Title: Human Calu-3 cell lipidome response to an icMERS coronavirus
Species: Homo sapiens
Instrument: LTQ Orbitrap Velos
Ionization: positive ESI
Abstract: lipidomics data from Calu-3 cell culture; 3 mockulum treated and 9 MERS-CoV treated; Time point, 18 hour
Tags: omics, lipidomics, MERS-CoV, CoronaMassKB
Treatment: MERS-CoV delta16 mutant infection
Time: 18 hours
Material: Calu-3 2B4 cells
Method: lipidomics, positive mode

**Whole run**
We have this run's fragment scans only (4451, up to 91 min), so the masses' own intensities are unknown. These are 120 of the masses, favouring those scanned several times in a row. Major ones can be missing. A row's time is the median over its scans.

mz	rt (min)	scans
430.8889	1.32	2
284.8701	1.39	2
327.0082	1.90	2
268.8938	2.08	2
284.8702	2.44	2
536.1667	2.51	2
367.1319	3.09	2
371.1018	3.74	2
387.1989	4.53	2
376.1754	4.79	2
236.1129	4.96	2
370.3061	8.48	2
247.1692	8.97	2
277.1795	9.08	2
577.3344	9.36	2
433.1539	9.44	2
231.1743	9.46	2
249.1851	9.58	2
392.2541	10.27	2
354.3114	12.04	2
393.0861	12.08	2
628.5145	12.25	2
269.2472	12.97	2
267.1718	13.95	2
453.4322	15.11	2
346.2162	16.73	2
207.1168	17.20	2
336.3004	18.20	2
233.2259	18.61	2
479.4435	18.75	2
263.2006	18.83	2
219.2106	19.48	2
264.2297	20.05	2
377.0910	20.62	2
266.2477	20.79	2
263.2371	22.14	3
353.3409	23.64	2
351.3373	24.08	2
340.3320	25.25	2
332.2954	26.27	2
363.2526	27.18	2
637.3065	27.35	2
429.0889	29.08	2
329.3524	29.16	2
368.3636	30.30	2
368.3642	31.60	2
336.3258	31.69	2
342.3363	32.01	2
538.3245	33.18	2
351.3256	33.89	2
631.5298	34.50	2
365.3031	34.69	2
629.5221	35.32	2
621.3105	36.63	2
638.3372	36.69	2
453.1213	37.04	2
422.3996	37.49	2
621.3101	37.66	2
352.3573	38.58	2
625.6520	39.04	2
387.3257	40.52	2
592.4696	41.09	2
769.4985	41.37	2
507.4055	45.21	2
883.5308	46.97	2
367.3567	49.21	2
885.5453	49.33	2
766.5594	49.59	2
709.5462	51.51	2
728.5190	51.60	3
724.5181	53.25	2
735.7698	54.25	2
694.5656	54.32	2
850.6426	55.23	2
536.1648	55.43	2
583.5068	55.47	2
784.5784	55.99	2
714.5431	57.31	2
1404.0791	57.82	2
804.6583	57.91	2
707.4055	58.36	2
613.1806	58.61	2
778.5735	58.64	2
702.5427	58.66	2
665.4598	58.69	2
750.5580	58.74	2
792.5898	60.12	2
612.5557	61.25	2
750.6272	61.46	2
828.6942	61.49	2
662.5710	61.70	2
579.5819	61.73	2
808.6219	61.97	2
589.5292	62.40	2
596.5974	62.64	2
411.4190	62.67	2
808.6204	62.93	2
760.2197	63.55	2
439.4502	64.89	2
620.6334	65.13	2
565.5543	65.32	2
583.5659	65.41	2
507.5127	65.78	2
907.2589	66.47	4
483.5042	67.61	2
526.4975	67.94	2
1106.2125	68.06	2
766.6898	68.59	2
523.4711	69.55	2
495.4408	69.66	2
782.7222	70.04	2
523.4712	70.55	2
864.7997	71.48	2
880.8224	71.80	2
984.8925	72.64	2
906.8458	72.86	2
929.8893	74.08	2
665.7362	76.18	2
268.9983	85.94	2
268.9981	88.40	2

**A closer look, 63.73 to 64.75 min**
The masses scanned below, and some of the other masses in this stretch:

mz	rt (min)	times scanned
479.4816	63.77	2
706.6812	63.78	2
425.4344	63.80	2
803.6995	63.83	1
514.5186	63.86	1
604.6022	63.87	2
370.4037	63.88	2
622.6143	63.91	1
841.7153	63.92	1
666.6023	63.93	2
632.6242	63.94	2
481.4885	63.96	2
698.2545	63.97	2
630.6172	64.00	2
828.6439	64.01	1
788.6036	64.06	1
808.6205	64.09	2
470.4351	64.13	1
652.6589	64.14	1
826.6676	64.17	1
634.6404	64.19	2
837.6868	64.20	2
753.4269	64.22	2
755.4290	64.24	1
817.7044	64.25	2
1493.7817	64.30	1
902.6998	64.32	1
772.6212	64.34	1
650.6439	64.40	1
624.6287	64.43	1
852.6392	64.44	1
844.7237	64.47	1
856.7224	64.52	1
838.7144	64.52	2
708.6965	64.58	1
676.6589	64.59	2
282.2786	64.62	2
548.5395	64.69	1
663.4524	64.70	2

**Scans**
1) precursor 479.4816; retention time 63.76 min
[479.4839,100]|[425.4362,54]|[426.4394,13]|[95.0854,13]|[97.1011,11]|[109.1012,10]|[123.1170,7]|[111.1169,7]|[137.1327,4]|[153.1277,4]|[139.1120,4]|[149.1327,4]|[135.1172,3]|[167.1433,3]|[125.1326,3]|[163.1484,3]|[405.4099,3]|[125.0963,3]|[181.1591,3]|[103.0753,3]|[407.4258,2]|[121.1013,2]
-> Best ion formula, uncertain: C32H63O2+.
Peak formulas, by exact mass:
- 479.4839 C32H63O2+ precursor
- 425.4362 C28H57O2+ loss of C4H6
- 407.4258 C28H55O+ loss of C4H8O
- 405.4099 C28H53O+ loss of C4H10O
- 181.1591 C12H21O+
- 167.1433 C11H19O+
- 163.1484 C12H19+
- 153.1277 C10H17O+
- 149.1327 C11H17+
- 139.1120 C9H15O+
- 137.1327 C10H17+
- 135.1172 C10H15+
- 125.1326 C9H17+
- 125.0963 C8H13O+
- 123.1170 C9H15+
- 121.1013 C9H13+
- 111.1169 C8H15+
- 109.1012 C8H13+
- 103.0753 C5H11O2+
- 97.1011 C7H13+
- 95.0854 C7H11+

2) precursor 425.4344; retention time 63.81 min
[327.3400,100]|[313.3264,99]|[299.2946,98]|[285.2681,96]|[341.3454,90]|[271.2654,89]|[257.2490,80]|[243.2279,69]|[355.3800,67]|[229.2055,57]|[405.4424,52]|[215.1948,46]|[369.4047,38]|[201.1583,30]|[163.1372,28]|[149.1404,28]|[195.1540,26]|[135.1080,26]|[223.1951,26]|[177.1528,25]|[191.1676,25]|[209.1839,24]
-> Best ion formula, uncertain: C28H57O2+. Much of the strong signal is not assigned to this ion.

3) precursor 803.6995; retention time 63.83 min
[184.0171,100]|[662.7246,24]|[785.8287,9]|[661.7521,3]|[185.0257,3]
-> Best ion formula, uncertain: C46H96N2O6P+. A better scan would help confirm this.

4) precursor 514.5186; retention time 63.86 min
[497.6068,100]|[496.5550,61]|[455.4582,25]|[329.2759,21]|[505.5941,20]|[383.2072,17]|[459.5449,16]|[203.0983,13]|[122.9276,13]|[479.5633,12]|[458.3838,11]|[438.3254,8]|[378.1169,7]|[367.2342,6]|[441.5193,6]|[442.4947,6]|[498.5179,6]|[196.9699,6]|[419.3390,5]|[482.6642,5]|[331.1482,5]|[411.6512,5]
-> Best ion formula, uncertain: C32H68NO3+. A better scan would help confirm this.

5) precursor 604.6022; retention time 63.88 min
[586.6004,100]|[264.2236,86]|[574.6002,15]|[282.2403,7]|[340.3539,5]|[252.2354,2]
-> The ion is C40H78NO2+. A better scan would help confirm this.

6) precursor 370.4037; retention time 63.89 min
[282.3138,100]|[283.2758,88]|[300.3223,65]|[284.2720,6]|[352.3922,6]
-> The ion is C24H52NO+. A better scan would help confirm this.

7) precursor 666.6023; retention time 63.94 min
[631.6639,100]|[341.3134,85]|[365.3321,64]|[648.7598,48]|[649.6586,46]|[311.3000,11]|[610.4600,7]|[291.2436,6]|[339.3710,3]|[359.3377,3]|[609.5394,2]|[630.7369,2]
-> Best ion formula, uncertain: C41H80NO5+. Much of the strong signal is not assigned to this ion.

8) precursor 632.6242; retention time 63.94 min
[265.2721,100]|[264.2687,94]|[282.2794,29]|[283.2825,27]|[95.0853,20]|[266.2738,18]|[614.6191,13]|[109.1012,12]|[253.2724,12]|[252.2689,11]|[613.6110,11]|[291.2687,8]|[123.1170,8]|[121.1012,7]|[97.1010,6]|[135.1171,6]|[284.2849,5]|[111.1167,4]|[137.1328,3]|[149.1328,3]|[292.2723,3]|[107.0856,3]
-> By mass alone: 135.1171 C10H15+, 123.1170 C9H15+, 121.1012 C9H13+, 109.1012 C8H13+, 97.1010 C7H13+, 95.0853 C7H11+. Formula: undetermined. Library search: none.

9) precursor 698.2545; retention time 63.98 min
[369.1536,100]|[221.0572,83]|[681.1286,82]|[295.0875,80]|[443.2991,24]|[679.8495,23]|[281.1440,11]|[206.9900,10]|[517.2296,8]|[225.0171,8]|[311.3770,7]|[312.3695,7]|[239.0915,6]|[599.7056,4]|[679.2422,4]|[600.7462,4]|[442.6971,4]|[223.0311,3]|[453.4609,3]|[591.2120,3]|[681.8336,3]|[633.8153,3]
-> Reads as siloxane background ion. A better scan would help confirm this.

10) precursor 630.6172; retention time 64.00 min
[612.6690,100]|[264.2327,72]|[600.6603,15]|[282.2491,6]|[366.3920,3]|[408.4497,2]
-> The ion is C42H80NO2+. A better scan would help confirm this. Much of the strong signal is not assigned to this ion.

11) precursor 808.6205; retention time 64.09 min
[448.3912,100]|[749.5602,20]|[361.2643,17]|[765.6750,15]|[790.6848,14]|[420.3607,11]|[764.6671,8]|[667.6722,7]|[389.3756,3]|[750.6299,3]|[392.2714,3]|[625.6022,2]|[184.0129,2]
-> The ion is C47H87NO7P+. A better scan would help confirm this.
Peak formulas, by exact mass:
- 448.3912 C25H55NO3P+

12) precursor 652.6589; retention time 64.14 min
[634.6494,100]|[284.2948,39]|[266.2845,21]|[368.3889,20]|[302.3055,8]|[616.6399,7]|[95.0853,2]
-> Ion C42H86NO3+, likely [M+H]+ of C42H85NO3; structure open. Likely class: Sphingolipids.
Peak formulas, by exact mass:
- 634.6494 C42H84NO2+ loss of H2O
- 616.6399 C42H82NO+ loss of 2 H2O
- 368.3889 C24H50NO+
- 302.3055 C18H40NO2+
- 284.2948 C18H38NO+
- 266.2845 C18H36N+

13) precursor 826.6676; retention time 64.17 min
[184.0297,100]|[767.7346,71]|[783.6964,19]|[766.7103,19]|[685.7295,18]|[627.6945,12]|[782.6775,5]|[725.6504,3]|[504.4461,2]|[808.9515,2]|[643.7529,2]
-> Best ion formula, uncertain: C48H93NO7P+. This ion alone may not settle the call.

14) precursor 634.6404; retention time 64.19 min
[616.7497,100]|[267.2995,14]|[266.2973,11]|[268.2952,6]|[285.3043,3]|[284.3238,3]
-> Best ion formula, uncertain: C42H82NO2+. What was isolated is the M+2 isotope of that ion.

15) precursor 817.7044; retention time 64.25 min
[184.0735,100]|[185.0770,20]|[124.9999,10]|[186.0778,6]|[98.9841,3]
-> Best ion formula, uncertain: C47H96N2O6P+. What was isolated is the M+2 isotope of that ion.

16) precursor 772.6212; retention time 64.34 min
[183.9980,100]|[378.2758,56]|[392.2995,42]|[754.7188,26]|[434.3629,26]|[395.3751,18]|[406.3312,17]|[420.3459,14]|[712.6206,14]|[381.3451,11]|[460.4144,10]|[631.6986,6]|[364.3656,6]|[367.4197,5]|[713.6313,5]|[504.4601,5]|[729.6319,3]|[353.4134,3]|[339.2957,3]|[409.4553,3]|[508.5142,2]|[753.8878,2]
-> Best ion formula, uncertain: C44H87NO7P+.

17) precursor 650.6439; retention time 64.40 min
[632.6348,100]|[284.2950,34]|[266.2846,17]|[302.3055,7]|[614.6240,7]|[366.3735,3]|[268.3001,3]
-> Tentatively the lipid Cer 42:1;O2 (C42H83NO3, [M+H]+).
Peak formulas, by exact mass:
- 632.6348 C42H82NO2+ loss of H2O
- 614.6240 C42H80NO+ loss of 2 H2O
- 302.3055 C18H40NO2+
- 284.2950 C18H38NO+
- 266.2846 C18H36N+

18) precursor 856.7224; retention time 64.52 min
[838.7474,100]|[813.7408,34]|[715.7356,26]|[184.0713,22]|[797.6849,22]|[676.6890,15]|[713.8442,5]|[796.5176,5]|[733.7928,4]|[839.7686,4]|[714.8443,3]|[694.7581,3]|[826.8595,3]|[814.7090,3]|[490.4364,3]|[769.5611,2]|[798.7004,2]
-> Best ion formula, uncertain: C50H98NO9+. A better scan would help confirm this. Much of the strong signal is not assigned to this ion.

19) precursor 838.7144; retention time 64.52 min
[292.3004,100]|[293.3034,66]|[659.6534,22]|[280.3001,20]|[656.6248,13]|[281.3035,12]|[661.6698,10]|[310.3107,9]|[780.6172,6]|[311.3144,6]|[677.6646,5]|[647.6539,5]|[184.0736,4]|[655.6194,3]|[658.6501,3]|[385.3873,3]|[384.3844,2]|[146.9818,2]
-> Tentatively the lipid HexCer 44:2;O2 (C50H95NO8, [M+H]+).
Peak formulas, by exact mass:
- 656.6248 C48H80+•
- 310.3107 C20H40NO+
- 292.3004 C20H38N+
- 280.3001 C19H38N+

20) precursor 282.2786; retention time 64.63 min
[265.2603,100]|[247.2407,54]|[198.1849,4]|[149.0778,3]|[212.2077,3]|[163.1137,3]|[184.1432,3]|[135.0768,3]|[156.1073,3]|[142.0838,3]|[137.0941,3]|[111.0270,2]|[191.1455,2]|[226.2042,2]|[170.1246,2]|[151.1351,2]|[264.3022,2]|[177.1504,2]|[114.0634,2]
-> Best ion formula, uncertain: C18H36NO+. Much of the strong signal is not assigned to this ion.

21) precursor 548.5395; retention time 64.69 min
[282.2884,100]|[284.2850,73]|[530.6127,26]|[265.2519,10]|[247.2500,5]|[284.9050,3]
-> The ion is C36H70NO2+. A better scan would help confirm this. Much of the strong signal is not assigned to this ion.

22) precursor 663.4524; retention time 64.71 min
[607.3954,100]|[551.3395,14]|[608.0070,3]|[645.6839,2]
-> The ion is C42H64O4P+. A better scan would help confirm this.

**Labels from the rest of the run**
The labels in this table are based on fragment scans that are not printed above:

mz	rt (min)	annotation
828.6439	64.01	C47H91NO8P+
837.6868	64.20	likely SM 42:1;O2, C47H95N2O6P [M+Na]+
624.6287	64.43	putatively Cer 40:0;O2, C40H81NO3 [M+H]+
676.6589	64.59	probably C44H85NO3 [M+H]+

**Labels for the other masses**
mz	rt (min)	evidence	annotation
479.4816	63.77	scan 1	tentatively C32H63O2+
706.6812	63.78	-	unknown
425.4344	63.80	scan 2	tentatively C28H57O2+ (the spectrum may be mixed)
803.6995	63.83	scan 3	tentatively C46H96N2O6P+
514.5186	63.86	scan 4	tentatively C32H68NO3+
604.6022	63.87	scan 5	probably C40H78NO2+
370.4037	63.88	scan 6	probably C24H52NO+
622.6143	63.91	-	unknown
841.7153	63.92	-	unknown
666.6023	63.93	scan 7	tentatively C41H80NO5+ (the spectrum may be mixed)
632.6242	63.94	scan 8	unknown
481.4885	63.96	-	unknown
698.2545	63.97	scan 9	probably a siloxane background ion
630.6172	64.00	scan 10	probably C42H80NO2+ (the spectrum may be mixed)
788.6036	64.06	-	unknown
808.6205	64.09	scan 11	probably C47H87NO7P+
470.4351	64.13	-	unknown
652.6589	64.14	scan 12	probably C42H85NO3 [M+H]+
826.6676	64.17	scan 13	tentatively C48H93NO7P+
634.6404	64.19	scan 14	perhaps an isotope peak of C42H82NO2+
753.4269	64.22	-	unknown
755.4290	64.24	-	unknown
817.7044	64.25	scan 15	perhaps an isotope peak of C47H96N2O6P+
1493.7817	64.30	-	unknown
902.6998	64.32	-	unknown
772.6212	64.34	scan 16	tentatively C44H87NO7P+
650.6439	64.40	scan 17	tentatively Cer 42:1;O2, C42H83NO3 [M+H]+
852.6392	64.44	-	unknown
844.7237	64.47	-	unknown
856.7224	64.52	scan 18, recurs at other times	tentatively C50H98NO9+ (the spectrum may be mixed) (perhaps background, or a peak's tail)
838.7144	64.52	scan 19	tentatively HexCer 44:2;O2, C50H95NO8 [M+H]+
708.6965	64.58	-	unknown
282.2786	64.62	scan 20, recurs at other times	tentatively C18H36NO+ (the spectrum may be mixed) (perhaps background, or a peak's tail)
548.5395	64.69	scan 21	probably C36H70NO2+ (the spectrum may be mixed)
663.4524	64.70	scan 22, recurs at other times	probably C42H64O4P+ (perhaps background, or a peak's tail)